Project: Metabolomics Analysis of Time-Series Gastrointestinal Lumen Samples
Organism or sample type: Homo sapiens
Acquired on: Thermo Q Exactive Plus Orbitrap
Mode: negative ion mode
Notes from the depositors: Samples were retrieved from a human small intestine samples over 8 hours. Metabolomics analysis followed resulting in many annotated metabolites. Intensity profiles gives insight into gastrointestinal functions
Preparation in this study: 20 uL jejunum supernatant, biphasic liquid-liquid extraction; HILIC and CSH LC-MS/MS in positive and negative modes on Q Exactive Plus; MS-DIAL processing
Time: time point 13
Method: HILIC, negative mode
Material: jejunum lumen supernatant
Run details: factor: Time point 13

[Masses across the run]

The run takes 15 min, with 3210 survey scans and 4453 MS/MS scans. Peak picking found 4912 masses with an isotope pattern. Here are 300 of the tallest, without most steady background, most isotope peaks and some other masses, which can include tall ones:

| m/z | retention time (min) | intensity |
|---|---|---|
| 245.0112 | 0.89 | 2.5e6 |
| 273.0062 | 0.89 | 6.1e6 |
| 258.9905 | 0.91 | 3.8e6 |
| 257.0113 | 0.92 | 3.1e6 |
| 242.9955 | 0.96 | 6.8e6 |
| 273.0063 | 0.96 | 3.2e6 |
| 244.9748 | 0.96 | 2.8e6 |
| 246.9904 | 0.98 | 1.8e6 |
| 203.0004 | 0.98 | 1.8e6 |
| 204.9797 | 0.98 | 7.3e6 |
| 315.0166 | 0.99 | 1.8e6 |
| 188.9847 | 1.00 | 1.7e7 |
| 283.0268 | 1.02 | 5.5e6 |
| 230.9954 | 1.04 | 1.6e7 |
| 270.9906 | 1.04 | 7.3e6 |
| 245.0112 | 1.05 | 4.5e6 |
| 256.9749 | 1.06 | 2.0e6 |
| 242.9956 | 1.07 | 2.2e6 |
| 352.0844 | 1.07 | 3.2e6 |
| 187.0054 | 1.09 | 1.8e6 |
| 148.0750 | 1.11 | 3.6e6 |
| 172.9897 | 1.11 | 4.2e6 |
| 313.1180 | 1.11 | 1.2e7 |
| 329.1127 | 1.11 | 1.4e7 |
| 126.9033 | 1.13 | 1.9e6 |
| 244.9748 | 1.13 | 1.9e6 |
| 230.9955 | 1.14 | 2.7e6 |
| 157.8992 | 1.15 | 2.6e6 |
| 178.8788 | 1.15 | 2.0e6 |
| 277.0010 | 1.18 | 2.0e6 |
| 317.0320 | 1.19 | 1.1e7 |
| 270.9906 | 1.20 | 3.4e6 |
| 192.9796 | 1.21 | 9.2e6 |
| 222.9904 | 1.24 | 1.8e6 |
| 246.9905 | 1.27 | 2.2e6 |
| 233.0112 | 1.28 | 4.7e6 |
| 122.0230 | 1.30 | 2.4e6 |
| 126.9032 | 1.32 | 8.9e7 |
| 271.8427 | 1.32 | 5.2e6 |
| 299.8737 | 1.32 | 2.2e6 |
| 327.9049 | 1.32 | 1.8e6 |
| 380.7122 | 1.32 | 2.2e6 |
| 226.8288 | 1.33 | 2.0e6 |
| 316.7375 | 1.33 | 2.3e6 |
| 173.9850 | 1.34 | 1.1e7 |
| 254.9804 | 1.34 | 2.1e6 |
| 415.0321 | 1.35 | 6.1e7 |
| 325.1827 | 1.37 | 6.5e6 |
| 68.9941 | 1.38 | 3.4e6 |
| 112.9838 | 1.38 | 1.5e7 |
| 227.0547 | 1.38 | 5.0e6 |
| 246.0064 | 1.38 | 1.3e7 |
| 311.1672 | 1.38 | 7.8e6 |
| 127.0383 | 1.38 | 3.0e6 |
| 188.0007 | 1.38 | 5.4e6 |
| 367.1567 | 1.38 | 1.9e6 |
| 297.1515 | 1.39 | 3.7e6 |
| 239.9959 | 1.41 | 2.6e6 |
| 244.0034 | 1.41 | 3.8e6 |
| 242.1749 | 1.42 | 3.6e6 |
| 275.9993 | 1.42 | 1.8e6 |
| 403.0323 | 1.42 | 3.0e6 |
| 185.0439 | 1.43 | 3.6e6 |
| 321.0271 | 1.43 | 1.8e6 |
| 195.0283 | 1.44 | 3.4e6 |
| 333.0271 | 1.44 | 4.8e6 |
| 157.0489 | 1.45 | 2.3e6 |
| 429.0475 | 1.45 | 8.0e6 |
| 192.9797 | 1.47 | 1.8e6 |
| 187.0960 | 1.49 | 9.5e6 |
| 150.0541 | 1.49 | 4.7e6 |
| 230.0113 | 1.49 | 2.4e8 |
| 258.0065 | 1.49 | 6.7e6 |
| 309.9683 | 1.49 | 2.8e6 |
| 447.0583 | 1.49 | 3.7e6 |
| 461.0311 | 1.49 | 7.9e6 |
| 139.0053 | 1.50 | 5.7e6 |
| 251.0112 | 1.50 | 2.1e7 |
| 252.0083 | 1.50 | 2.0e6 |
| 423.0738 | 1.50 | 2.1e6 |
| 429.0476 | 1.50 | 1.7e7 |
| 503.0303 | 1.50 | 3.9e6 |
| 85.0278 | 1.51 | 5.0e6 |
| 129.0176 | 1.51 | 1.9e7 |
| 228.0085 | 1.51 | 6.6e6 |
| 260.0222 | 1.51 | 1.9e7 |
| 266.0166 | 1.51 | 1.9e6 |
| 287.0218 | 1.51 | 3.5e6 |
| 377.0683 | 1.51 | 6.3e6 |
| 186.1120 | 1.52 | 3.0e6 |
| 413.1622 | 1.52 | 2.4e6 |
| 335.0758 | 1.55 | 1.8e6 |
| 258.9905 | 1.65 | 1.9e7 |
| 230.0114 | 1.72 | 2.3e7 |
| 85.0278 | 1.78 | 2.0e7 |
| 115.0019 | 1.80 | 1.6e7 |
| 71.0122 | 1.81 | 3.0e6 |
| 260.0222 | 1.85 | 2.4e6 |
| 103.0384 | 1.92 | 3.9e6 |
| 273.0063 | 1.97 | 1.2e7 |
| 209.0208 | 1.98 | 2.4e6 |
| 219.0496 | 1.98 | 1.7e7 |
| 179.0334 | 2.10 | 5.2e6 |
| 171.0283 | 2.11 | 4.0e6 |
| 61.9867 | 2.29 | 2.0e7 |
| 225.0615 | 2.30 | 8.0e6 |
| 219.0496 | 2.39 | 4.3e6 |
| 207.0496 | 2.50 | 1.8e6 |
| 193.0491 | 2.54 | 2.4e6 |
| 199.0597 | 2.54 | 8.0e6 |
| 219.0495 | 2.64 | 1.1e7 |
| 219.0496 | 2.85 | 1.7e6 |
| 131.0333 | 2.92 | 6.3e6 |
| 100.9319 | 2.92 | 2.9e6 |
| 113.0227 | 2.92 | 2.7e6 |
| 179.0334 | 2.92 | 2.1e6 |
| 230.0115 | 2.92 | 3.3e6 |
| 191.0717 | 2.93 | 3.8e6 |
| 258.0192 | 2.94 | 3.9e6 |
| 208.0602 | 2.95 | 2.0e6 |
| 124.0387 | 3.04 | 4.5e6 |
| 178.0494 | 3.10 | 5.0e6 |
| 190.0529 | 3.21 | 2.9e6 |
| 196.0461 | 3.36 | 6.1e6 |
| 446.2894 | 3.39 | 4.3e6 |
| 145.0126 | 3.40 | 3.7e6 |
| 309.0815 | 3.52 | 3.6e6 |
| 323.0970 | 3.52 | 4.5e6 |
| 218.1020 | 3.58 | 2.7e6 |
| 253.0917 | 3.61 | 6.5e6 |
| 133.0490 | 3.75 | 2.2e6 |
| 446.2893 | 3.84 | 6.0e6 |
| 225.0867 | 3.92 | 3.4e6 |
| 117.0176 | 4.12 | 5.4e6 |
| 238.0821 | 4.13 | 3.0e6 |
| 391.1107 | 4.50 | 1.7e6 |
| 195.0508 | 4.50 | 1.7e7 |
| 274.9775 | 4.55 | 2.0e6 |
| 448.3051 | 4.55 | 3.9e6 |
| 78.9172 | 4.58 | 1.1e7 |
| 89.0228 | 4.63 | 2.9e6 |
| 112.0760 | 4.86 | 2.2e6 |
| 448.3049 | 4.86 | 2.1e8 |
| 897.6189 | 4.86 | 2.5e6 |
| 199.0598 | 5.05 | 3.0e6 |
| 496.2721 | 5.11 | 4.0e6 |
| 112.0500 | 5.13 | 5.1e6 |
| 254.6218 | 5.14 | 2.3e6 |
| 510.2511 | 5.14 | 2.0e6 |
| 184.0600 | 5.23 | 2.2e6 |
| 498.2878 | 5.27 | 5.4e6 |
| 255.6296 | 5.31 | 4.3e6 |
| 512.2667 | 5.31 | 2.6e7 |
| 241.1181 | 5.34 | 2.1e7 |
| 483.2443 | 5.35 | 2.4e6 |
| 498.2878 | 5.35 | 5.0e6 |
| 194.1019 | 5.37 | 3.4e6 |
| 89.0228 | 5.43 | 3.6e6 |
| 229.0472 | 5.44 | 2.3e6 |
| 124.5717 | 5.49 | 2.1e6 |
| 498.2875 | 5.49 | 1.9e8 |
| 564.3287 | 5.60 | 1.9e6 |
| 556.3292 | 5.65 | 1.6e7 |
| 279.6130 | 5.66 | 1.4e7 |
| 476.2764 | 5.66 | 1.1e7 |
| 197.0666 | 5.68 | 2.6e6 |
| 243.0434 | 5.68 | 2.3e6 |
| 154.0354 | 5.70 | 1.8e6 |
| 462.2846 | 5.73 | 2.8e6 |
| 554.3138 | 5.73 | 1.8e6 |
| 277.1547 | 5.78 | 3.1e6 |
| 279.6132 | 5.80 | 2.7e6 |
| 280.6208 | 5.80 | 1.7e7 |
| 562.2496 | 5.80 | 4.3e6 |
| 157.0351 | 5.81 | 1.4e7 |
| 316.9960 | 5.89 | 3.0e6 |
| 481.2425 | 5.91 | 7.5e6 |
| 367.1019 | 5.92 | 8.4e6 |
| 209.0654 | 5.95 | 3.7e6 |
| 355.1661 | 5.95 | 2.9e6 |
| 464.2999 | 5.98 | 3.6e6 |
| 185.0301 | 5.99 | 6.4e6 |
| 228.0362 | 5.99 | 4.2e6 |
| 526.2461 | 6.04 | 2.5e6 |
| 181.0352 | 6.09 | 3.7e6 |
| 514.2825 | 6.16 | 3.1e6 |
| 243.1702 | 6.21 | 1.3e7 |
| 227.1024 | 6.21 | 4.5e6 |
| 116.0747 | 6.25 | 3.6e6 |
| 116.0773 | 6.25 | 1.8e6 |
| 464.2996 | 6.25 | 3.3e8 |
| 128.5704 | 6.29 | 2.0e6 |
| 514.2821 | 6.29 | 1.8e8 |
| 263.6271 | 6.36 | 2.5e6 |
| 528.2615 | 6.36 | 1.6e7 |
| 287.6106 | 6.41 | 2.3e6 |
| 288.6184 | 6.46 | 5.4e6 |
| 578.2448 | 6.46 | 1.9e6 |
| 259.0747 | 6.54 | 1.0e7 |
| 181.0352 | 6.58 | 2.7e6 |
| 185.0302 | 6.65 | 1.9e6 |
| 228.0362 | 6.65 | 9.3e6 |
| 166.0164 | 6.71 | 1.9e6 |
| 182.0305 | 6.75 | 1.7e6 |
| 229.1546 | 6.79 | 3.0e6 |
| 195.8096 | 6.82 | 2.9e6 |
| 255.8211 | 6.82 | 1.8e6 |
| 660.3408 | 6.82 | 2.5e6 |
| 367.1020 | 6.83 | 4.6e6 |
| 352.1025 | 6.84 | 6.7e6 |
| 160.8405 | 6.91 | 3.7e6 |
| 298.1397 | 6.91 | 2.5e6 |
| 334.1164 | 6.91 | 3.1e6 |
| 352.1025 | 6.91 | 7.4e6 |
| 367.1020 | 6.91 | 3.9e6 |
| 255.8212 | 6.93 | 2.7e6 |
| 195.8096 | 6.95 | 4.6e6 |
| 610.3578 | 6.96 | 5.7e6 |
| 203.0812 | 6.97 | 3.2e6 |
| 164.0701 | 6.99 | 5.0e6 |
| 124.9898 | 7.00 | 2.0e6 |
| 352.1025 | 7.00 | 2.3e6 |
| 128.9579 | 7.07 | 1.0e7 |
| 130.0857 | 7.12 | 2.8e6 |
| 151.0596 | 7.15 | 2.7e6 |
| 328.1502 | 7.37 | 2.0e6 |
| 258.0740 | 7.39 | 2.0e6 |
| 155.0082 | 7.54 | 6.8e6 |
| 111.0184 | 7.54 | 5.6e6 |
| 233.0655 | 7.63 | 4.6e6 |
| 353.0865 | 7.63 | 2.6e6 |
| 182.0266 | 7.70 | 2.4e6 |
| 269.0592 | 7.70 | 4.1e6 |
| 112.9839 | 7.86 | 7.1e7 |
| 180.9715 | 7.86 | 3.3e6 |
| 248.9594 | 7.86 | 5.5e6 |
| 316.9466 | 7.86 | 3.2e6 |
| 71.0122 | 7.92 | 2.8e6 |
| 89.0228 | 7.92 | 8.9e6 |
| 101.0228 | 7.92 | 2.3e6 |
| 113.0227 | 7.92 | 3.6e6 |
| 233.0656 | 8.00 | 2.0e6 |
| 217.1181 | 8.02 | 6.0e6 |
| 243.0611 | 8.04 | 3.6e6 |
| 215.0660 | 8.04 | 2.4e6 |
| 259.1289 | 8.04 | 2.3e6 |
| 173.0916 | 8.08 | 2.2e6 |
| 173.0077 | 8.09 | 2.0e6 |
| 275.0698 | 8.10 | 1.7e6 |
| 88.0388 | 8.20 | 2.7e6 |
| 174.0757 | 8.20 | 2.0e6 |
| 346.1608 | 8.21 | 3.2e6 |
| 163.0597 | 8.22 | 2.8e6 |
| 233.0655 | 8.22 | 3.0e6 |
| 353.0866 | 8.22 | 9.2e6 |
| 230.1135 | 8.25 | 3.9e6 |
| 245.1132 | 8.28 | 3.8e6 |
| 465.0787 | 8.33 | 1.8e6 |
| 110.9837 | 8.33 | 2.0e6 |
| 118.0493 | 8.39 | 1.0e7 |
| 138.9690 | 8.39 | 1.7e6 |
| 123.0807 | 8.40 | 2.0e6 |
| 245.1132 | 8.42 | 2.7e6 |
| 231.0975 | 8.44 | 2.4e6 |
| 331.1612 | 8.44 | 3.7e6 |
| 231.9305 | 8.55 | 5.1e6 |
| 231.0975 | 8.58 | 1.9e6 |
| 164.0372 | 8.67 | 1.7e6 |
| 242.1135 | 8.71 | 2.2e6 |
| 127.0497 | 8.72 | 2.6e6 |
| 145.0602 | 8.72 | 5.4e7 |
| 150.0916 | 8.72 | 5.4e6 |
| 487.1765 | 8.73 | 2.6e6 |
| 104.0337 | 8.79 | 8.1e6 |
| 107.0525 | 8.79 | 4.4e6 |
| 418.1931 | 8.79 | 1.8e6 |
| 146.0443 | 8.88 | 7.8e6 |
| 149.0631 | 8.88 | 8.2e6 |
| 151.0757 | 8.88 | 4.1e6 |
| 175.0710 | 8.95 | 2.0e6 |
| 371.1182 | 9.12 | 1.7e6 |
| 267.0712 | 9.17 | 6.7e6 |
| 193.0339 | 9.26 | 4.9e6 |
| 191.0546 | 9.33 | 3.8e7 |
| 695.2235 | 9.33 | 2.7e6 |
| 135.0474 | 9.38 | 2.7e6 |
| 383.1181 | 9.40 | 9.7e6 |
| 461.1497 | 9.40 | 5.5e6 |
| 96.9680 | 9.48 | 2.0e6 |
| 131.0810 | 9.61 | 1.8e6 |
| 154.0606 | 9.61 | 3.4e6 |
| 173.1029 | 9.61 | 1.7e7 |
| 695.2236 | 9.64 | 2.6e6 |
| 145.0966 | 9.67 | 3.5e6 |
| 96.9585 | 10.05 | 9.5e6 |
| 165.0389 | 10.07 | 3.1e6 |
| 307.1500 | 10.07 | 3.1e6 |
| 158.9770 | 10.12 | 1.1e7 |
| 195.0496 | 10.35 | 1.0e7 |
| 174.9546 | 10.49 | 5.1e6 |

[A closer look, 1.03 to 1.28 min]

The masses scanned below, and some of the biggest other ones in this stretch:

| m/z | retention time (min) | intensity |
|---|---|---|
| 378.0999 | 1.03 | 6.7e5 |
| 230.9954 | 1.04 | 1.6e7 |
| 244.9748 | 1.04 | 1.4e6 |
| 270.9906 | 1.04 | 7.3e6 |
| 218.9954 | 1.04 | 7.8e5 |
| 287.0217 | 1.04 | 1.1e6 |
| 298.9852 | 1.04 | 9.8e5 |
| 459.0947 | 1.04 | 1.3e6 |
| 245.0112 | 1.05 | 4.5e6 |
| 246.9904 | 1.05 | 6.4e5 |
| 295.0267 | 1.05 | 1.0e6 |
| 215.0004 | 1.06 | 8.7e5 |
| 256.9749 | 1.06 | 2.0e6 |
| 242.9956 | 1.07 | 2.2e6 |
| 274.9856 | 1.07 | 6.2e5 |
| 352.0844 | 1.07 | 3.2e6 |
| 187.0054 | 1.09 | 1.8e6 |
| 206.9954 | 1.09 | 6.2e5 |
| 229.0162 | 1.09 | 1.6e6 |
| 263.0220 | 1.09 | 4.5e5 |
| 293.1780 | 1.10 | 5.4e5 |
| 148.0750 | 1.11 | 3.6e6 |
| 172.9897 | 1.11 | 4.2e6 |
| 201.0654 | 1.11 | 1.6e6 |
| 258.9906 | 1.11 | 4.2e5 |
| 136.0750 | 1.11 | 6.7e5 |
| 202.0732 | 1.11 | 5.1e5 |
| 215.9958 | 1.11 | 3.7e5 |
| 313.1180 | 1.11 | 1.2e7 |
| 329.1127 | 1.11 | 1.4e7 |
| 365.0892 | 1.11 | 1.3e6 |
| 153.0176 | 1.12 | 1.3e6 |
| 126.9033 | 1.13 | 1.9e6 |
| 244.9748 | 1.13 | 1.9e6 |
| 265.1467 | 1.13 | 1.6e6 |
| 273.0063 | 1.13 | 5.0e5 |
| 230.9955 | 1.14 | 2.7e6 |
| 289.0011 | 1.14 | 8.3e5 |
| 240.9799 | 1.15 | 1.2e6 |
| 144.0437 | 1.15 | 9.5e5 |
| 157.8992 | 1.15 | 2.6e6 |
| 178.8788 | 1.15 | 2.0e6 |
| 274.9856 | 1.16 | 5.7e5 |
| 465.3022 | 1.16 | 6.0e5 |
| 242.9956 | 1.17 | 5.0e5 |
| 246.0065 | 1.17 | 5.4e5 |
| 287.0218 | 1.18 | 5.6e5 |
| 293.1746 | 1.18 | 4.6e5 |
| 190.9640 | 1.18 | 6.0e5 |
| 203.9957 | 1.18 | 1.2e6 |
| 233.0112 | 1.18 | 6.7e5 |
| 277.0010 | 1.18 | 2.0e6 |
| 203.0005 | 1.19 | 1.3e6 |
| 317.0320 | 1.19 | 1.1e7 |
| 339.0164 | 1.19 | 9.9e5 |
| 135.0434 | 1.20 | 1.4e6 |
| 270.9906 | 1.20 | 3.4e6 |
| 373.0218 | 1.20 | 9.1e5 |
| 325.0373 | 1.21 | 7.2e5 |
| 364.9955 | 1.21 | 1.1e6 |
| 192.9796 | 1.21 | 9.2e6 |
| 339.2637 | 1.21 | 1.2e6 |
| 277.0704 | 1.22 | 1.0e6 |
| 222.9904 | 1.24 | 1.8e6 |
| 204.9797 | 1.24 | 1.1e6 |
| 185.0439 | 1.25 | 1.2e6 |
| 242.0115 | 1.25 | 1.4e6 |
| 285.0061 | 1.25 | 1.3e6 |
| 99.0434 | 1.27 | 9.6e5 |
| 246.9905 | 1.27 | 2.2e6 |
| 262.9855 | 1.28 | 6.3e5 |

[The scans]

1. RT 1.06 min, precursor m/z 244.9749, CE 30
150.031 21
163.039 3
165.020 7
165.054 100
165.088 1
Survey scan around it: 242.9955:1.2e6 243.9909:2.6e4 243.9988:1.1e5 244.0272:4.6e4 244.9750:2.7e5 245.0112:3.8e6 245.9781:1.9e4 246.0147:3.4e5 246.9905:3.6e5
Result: Ion formula C8H5O7S-; adduct and structure open. A better scan would help confirm this. Much of the strong signal is not assigned to this ion. The spectrum may be mixed.

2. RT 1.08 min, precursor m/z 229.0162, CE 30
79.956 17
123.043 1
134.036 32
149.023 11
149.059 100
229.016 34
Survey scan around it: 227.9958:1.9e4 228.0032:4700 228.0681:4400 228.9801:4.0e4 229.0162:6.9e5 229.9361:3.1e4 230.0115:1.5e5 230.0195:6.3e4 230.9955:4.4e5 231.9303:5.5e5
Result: Likely formula C9H10O5S ([M-H]-, ion C9H9O5S-). Class: Organic sulfuric acids and derivatives.
Annotated peaks: 149.023 C8H5O3- (CH4O2S lost); 149.059 C9H9O2- (SO3 lost); 229.016 C9H9O5S- precursor
Possible structures for C9H10O5S [M-H]- (probability): 4-vinylguaiacol sulfate, C=Cc1ccc(OS(=O)(=O)O)c(OC)c1 (0.49); something else (0.51)

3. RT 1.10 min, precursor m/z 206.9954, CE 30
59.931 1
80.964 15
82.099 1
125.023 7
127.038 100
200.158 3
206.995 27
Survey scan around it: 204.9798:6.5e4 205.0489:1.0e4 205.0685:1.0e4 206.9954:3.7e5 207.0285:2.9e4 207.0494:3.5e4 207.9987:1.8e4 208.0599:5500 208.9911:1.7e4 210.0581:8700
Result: Tentative composition C6H7O6S-. Another ion of the same compound would help confirm this.
Annotated peaks: 80.964 HO3S-; 125.023 C6H5O3- (H2O3S lost); 127.038 C6H7O3- (SO3 lost); 206.995 C6H7O6S- precursor

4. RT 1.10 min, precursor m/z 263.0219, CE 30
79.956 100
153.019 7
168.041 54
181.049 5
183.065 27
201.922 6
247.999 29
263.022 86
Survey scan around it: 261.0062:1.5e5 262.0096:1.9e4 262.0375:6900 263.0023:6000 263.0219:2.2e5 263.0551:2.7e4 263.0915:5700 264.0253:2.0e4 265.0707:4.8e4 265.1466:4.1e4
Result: Likely formula C9H12O7S ([M-H]-, ion C9H11O7S-). Class: Organic sulfuric acids and derivatives.
Annotated peaks: 153.019 C7H5O4-; 181.049 C9H9O4- (H2O3S lost); 183.065 C9H11O4- (SO3 lost); 263.022 C9H11O7S- precursor
Possible structures for C9H12O7S [M-H]- (probability): (3,4,5-trimethoxyphenyl) hydrogen sulfate, COc1cc(OS(=O)(=O)O)cc(OC)c1OC (in silico) (0.11); something else (0.89)

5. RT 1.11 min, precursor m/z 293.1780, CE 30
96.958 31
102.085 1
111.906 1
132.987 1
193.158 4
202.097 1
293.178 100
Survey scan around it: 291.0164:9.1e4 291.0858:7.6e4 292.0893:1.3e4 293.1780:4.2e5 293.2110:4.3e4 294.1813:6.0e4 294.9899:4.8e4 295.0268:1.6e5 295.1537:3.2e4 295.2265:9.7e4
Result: Likely formula C14H30O4S ([M-H]-, ion C14H29O4S-).
Annotated peaks: 96.958 HO4S-; 193.158 C13H21O-; 293.178 C14H29O4S- precursor
Possible structures for C14H30O4S [M-H]- (probability): sodium-tetradecyl-sulfate, CCCCC(CC)CCC(CC(C)C)OS(=O)(=O)O (0.46); Myristyl sulfate, CCCCCCCCCCCCCCOS(=O)(=O)O (0.07); 7-methyltridecyl hydrogen sulfate, CCCCCCC(C)CCCCCCOS(=O)(=O)O (0.04); tetradecan-2-yl hydrogen sulfate, CCCCCCCCCCCCC(C)OS(=O)(=O)O (0.03); 12-methyltridecyl hydrogen sulfate, CC(C)CCCCCCCCCCCOS(=O)(=O)O (0.03); something else (0.37)

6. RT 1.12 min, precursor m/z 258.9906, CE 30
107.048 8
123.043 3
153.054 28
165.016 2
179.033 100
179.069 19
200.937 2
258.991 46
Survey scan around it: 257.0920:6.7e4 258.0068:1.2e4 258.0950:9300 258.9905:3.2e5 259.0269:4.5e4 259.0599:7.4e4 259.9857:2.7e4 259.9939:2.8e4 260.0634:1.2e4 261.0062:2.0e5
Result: Likely formula C9H8O7S ([M-H]-, ion C9H7O7S-).
Annotated peaks: 107.048 C7H7O-; 179.033 C9H7O4- (SO3 lost); 258.991 C9H7O7S- precursor

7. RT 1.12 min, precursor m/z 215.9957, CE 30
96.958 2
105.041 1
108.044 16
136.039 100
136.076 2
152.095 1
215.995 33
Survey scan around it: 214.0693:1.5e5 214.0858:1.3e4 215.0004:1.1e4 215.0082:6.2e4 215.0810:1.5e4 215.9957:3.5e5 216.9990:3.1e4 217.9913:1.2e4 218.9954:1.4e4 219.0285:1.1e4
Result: Likely formula C7H7NO5S ([M-H]-, ion C7H6NO5S-). Class: Organic sulfuric acids and derivatives.
Annotated peaks: 108.044 C6H6NO-; 136.039 C7H6NO2- (SO3 lost); 215.995 C7H6NO5S- precursor
Possible structures for C7H7NO5S [M-H]- (probability): (2-formamidophenyl) hydrogen sulfate, O=CNc1ccccc1OS(=O)(=O)O (0.22); O=CNc1cccc(OS(=O)(=O)O)c1 (in silico) (0.06); something else (0.72)

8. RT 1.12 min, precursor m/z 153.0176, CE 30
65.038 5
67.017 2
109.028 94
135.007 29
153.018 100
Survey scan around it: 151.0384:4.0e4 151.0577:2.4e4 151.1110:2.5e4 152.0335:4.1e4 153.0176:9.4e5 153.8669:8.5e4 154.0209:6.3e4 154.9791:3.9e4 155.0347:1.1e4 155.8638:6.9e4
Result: Likely formula C7H6O4 ([M-H]-, ion C7H5O4-).
Annotated peaks: 65.038 C5H5- (C2O4 lost); 109.028 C6H5O2- (CO2 lost); 153.018 C7H5O4- precursor
Possible structures for C7H6O4 [M-H]- (probability): 2,6-Dihydroxybenzoic acid, O=C(O)c1c(O)cccc1O (0.07); 3,4,5-trihydroxycyclohepta-2,4,6-trien-1-one, O=c1ccc(O)c(O)c(O)c1 (0.07); something else (0.86)

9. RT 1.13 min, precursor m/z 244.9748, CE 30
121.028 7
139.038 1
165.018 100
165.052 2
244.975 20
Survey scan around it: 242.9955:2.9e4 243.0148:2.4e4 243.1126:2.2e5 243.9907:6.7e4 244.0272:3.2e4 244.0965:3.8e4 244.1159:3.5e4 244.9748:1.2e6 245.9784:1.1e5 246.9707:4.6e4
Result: Likely formula C8H6O7S ([M-H]-, ion C8H5O7S-).
Annotated peaks: 121.028 C7H5O2-; 165.018 C8H5O4- (SO3 lost); 244.975 C8H5O7S- precursor
Possible structures for C8H6O7S [M-H]- (probability): 3-sulfooxycarbonylbenzoic acid, O=C(O)c1cccc(C(=O)OS(=O)(=O)O)c1 (0.06); O=Cc1cc(OS(=O)(=O)O)cc(C(=O)O)c1 (in silico) (0.04); 4-sulfooxycarbonylbenzoic acid, O=C(O)c1ccc(C(=O)OS(=O)(=O)O)cc1 (0.03); O=Cc1ccc(OS(=O)(=O)O)c(C(=O)O)c1 (in silico) (0.03); something else (0.84)

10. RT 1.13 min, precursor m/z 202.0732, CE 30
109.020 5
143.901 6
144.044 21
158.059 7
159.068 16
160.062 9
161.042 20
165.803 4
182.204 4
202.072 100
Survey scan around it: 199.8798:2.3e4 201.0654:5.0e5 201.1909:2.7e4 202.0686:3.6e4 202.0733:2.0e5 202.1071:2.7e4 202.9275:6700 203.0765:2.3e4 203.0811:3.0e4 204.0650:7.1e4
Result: Losses from the precursor: C2H2O to 160.062, HNCO to 159.068.

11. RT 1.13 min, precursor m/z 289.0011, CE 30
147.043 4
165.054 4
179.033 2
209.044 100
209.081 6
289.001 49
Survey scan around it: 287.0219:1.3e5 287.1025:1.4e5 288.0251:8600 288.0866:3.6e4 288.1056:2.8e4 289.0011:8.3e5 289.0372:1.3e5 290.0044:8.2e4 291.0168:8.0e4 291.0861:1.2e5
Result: Likely formula C10H10O8S ([M-H]-, ion C10H9O8S-).
Annotated peaks: 165.054 C9H9O3-; 209.044 C10H9O5- (SO3 lost); 289.001 C10H9O8S- precursor

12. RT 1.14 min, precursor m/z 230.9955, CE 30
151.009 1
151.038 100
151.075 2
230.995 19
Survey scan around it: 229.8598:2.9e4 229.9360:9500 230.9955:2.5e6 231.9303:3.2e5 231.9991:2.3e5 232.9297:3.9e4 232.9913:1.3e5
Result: Likely formula C8H8O6S ([M-H]-, ion C8H7O6S-).
Annotated peaks: 151.038 C8H7O3- (SO3 lost); 230.995 C8H7O6S- precursor

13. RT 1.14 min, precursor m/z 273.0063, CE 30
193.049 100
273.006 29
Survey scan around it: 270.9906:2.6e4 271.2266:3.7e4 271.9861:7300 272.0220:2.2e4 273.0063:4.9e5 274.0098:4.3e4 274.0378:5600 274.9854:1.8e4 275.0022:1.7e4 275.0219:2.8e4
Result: Likely formula C10H10O7S ([M-H]-, ion C10H9O7S-). A better scan would help confirm this.
Annotated peaks: 193.049 C10H9O4- (SO3 lost); 273.006 C10H9O7S- precursor

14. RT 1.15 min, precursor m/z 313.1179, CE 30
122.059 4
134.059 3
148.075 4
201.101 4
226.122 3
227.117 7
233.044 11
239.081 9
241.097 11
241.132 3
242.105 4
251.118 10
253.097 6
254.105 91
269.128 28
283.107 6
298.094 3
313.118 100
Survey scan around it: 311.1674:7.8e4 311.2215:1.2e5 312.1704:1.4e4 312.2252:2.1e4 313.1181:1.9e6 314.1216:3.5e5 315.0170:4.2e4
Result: Tentative composition C17H17N2O4-. A better scan would help confirm this.
Annotated peaks: 122.059 C7H8NO-; 148.075 C9H10NO-; 227.117 C14H15N2O- (C3H2O3 lost); 239.081 C14H11N2O2- (C3H6O2 lost); 241.097 C14H13N2O2- (C3H4O2 lost); 251.118 C16H15N2O- (CH2O3 lost); 253.097 C15H13N2O2- (C2H4O2 lost); 269.128 C16H17N2O2- (CO2 lost); 283.107 C16H15N2O3- (CH2O lost); 313.118 C17H17N2O4- precursor
Possible structures for C17H18N2O4 [M-H]- (probability): COc1ccc2[nH]c3c(c2c1)CCN1C(=O)CC(C(=O)O)C31C (in silico) (0.06); C=CC1=C(C)C(=Cc2[nH]c(C=O)c(CCC(=O)O)c2C)NC1=O (0.04); CCC1=C(C)C(=O)n2c1cc1c(C)c(CC(=O)O)c(C)n1c2=O (0.03); something else (0.87)

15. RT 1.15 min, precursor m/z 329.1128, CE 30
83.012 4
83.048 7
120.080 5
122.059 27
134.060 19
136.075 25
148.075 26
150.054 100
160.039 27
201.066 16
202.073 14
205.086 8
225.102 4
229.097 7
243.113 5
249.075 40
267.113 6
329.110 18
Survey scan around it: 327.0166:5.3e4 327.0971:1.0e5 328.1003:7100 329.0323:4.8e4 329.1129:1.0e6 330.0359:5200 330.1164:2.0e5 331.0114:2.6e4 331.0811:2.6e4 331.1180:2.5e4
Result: Tentative composition C17H17N2O5-.
Annotated peaks: 83.048 C5H7O-; 120.080 C8H10N-; 122.059 C7H8NO-; 134.060 C8H8NO-; 136.075 C8H10NO-; 148.075 C9H10NO-; 150.054 C8H8NO2-; 160.039 C9H6NO2-; 201.066 C11H9N2O2-; 205.086 C12H13O3-; 229.097 C13H13N2O2-; 243.113 C14H15N2O2- (C3H2O3 lost); 249.075 C13H13O5- (C4H4N2 lost); 267.113 C16H15N2O2- (CH2O3 lost); 329.110 C17H17N2O5- precursor

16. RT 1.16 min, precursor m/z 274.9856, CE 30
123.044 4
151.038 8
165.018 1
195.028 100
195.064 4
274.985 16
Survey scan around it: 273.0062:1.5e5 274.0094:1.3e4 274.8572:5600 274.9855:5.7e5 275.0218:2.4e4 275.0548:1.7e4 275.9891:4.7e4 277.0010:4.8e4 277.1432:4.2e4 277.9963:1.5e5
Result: Likely formula C9H8O8S ([M-H]-, ion C9H7O8S-).
Annotated peaks: 151.038 C8H7O3-; 195.028 C9H7O5- (SO3 lost); 274.985 C9H7O8S- precursor
Possible structures for C9H8O8S [M-H]- (probability): 3-[4-hydroxy-3-(sulfooxy)phenyl]-2-oxopropanoic acid, O=C(O)C(=O)Cc1ccc(O)c(OS(=O)(=O)O)c1 (0.13); 3-(4,5-dihydroxy-2-sulfooxyphenyl)prop-2-enoic acid, O=C(O)C=Cc1cc(O)c(O)cc1OS(=O)(=O)O (0.03); something else (0.84)

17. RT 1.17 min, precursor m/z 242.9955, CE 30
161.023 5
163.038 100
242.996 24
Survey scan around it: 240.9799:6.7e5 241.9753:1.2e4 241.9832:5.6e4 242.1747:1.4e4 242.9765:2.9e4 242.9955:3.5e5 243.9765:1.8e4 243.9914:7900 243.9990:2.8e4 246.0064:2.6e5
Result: Likely formula C9H8O6S ([M-H]-, ion C9H7O6S-).
Annotated peaks: 161.023 C9H5O3- (H2O3S lost); 163.038 C9H7O3- (SO3 lost); 242.996 C9H7O6S- precursor

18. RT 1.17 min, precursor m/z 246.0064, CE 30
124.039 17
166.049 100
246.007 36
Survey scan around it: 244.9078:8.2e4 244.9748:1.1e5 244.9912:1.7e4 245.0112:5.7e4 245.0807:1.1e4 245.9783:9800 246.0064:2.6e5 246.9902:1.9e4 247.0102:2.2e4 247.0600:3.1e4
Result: Likely formula C8H9NO6S ([M-H]-, ion C8H8NO6S-). Class: Organic sulfuric acids and derivatives.
Annotated peaks: 124.039 C6H6NO2-; 166.049 C8H8NO3- (SO3 lost); 246.007 C8H8NO6S- precursor

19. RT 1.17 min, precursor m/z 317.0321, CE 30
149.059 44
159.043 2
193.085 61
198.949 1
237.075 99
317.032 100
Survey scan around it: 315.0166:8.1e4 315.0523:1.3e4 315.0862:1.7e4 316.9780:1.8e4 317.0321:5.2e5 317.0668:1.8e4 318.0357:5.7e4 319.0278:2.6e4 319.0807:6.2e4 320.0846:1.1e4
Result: Likely formula C12H14O8S ([M-H]-, ion C12H13O8S-).
Annotated peaks: 149.059 C9H9O2-; 193.085 C11H13O3-; 237.075 C12H13O5- (SO3 lost); 317.032 C12H13O8S- precursor

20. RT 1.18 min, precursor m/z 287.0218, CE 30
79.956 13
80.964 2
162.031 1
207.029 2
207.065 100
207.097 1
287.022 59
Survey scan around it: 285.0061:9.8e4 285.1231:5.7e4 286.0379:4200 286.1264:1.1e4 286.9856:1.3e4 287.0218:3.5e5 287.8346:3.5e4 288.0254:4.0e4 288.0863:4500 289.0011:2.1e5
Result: Likely formula C11H12O7S ([M-H]-, ion C11H11O7S-).
Annotated peaks: 207.065 C11H11O4- (SO3 lost); 287.022 C11H11O7S- precursor
Possible structures for C11H12O7S [M-H]- (probability): O=C1CCC(Cc2ccc(OS(=O)(=O)O)c(O)c2)O1 (0.22); O=C1CCC(Cc2ccc(O)c(OS(=O)(=O)O)c2)O1 (0.12); something else (0.66)

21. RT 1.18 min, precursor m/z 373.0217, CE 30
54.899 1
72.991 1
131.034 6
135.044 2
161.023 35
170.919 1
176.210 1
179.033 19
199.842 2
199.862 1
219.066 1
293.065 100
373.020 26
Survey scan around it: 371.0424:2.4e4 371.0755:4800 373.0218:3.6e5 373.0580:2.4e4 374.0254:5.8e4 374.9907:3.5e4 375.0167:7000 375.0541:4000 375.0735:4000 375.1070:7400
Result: Ion formula C14H13O10S-; adduct and structure open.
Annotated peaks: 131.034 C5H7O4-; 161.023 C9H5O3-; 179.033 C9H7O4-; 293.065 C14H13O7- (SO3 lost); 373.020 C14H13O10S- precursor

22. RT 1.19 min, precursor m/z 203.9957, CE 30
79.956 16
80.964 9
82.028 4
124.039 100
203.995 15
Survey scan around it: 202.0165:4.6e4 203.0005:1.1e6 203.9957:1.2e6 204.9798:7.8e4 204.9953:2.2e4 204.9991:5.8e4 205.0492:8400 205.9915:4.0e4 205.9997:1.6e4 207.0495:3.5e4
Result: Likely formula C6H7NO5S ([M-H]-, ion C6H6NO5S-).
Annotated peaks: 80.964 HO3S-; 124.039 C6H6NO2- (SO3 lost); 203.995 C6H6NO5S- precursor
Possible structures for C6H7NO5S [M-H]- (probability): (3-amino-5-hydroxyphenyl) hydrogen sulfate, Nc1cc(O)cc(OS(=O)(=O)O)c1 (0.10); something else (0.90)

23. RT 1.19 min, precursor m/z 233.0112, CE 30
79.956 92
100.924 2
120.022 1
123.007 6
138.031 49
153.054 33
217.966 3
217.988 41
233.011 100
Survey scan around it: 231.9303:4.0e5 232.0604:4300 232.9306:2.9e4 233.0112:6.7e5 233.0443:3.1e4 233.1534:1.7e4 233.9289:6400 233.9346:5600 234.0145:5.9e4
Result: Likely formula C8H10O6S ([M-H]-, ion C8H9O6S-). Class: Organic sulfuric acids and derivatives.
Annotated peaks: 153.054 C8H9O3- (SO3 lost); 233.011 C8H9O6S- precursor
Possible structures for C8H10O6S [M-H]- (probability): COc1ccc(OS(=O)(=O)O)cc1OC (in silico) (0.05); (2,3-dimethoxyphenyl) hydrogen sulfate, COc1cccc(OS(=O)(=O)O)c1OC (0.04); (2,6-dimethoxyphenyl)oxidanesulfonic acid, COc1cccc(OC)c1OS(=O)(=O)O (0.03); something else (0.88)

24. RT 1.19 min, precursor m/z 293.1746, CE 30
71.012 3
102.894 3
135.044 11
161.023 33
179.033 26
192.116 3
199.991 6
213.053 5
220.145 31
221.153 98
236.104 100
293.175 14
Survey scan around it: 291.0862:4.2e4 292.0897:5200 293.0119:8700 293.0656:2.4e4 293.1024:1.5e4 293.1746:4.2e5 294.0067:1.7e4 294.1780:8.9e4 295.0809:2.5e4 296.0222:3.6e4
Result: Likely formula C17H26O4 ([M-H]-, ion C17H25O4-).
Annotated peaks: 135.044 C8H7O2-; 161.023 C9H5O3-; 179.033 C9H7O4-; 221.153 C14H21O2- (C3H4O2 lost); 293.175 C17H25O4- precursor
Possible structures for C17H26O4 [M-H]- (probability): CC(C)(C)C1=CC(O)(CCC(=O)O)C=C(C(C)(C)C)C1=O (0.36); CCOC(=O)C1=CC(O)(C(C)(C)C)C(=O)C(C(C)(C)C)=C1 (0.04); (3,5-ditert-butyl-4-hydroxyphenyl) 3-hydroxypropanoate, CC(C)(C)c1cc(OC(=O)CCO)cc(C(C)(C)C)c1O (0.04); something else (0.56)

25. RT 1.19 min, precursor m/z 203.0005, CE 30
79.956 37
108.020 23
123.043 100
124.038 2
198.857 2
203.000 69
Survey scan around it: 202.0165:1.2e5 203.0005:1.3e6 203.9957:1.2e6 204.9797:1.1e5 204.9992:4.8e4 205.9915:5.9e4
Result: Likely formula C7H8O5S ([M-H]-, ion C7H7O5S-). Class: Organic sulfuric acids and derivatives.
Annotated peaks: 123.043 C7H7O2- (SO3 lost); 203.000 C7H7O5S- precursor
Possible structures for C7H8O5S [M-H]- (probability): 2-Methoxyphenol sulfate, COc1ccccc1OS(=O)(=O)O (0.26); 3-Methoxyphenol sulfate, COc1cccc(OS(=O)(=O)O)c1 (0.07); something else (0.67)

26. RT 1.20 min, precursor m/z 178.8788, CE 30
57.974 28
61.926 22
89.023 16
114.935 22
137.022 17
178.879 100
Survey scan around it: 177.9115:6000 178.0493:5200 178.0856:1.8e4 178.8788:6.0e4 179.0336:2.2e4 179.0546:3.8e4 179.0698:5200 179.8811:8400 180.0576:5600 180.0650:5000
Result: Reads as inorganic or metal-containing ion. The spectrum may be mixed.

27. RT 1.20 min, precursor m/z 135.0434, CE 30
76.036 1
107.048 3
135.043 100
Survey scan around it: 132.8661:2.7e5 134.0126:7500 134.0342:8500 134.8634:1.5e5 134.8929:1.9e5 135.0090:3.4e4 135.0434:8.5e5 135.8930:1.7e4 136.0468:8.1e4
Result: Tentative composition C8H7O2-. Possibly formed in the source.
Annotated peaks: 107.048 C7H7O- (CO lost); 135.043 C8H7O2- precursor

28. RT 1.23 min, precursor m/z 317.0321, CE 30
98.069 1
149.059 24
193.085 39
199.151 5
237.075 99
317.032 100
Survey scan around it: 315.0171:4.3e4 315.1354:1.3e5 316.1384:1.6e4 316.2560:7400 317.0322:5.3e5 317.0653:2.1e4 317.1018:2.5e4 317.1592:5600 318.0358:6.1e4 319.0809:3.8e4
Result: Likely formula C12H14O8S ([M-H]-, ion C12H13O8S-).
Annotated peaks: 149.059 C9H9O2-; 193.085 C11H13O3-; 237.075 C12H13O5- (SO3 lost); 317.032 C12H13O8S- precursor

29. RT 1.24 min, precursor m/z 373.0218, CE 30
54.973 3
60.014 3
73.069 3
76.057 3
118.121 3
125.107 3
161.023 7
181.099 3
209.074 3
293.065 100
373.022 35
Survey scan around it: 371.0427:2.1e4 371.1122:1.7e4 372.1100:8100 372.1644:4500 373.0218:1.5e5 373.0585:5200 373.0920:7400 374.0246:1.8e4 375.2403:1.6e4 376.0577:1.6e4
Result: Tentative composition C14H13O10S-. Another ion of the same compound would help confirm this.
Annotated peaks: 161.023 C9H5O3-; 293.065 C14H13O7- (SO3 lost); 373.022 C14H13O10S- precursor

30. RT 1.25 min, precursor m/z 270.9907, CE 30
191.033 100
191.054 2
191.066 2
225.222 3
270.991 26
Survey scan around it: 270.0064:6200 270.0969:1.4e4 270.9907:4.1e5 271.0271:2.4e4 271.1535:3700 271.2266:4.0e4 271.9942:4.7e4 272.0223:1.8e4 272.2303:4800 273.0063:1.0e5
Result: Ion formula C10H7O7S-; adduct and structure open.
Annotated peaks: 191.033 C10H7O4- (SO3 lost); 270.991 C10H7O7S- precursor

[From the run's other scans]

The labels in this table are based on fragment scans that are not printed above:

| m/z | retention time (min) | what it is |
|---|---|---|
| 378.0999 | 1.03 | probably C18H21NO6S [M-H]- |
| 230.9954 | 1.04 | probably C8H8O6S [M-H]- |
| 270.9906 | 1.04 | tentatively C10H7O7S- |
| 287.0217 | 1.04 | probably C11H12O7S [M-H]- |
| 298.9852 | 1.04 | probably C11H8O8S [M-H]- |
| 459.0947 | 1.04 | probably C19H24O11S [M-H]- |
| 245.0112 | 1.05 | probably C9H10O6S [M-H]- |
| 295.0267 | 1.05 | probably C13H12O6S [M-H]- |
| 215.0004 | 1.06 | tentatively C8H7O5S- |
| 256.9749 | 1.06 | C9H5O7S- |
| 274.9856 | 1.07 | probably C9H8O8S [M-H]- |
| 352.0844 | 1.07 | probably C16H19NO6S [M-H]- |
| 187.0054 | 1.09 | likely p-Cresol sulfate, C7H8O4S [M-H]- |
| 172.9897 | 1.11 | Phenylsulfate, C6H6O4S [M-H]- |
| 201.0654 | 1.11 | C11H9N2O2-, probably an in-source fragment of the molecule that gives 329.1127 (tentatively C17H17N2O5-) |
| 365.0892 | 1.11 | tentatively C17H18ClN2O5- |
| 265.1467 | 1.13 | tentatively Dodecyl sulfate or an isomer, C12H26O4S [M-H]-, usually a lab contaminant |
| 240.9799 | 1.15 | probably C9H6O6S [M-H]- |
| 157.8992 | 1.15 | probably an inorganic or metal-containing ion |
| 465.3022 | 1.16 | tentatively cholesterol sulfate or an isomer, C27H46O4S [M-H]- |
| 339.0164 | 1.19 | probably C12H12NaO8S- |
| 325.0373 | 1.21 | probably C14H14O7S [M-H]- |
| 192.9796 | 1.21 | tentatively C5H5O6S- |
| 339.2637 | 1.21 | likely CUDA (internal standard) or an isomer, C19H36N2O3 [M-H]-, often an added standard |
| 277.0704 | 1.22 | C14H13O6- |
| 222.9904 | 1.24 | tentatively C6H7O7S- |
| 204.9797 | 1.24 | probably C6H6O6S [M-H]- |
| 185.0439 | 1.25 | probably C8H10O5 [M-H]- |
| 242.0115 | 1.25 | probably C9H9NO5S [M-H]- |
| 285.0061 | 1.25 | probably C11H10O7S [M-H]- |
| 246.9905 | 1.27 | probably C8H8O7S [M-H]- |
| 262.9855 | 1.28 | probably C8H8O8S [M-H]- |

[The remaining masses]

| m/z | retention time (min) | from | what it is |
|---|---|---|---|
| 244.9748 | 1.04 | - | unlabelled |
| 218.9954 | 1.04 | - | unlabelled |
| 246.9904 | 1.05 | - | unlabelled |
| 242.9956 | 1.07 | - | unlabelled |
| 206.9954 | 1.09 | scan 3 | tentatively C6H7O6S- |
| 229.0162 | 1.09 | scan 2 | probably C9H10O5S [M-H]- |
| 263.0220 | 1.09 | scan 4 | probably C9H12O7S [M-H]- |
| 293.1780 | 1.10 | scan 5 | probably C14H30O4S [M-H]- |
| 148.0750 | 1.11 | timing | probably an in-source fragment of the molecule that gives 329.1127 (tentatively C17H17N2O5-) |
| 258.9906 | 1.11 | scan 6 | probably C9H8O7S [M-H]- |
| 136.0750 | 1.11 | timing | probably an in-source fragment of the molecule that gives 329.1127 (tentatively C17H17N2O5-) |
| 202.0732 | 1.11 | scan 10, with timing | probably an in-source fragment of the molecule that gives 329.1127 (tentatively C17H17N2O5-) |
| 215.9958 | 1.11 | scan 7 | probably C7H7NO5S [M-H]- |
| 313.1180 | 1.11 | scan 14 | tentatively C17H17N2O4- |
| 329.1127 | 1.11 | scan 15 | tentatively C17H17N2O5- |
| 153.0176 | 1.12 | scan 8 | probably C7H6O4 [M-H]- |
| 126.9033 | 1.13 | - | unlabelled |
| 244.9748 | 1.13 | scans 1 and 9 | probably C8H6O7S [M-H]- |
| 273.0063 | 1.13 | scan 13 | probably C10H10O7S [M-H]- |
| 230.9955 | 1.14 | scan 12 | probably C8H8O6S [M-H]- |
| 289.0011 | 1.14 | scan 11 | probably C10H10O8S [M-H]- |
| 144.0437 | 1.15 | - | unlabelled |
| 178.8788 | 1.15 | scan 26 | probably an inorganic or metal-containing ion |
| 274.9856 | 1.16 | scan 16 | probably C9H8O8S [M-H]- |
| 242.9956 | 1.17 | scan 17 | probably C9H8O6S [M-H]- |
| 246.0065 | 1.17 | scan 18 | probably C8H9NO6S [M-H]- |
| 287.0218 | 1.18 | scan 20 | probably C11H12O7S [M-H]- |
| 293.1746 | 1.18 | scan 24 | probably C17H26O4 [M-H]- |
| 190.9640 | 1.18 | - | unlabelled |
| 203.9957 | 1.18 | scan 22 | probably C6H7NO5S [M-H]- |
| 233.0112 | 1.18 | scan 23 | probably C8H10O6S [M-H]- |
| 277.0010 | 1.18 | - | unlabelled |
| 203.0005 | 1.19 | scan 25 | probably C7H8O5S [M-H]- |
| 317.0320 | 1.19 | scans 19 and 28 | probably C12H14O8S [M-H]- |
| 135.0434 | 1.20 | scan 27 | tentatively C8H7O2- |
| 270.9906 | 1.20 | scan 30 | C10H7O7S- |
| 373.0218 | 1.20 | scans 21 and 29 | C14H13O10S- |
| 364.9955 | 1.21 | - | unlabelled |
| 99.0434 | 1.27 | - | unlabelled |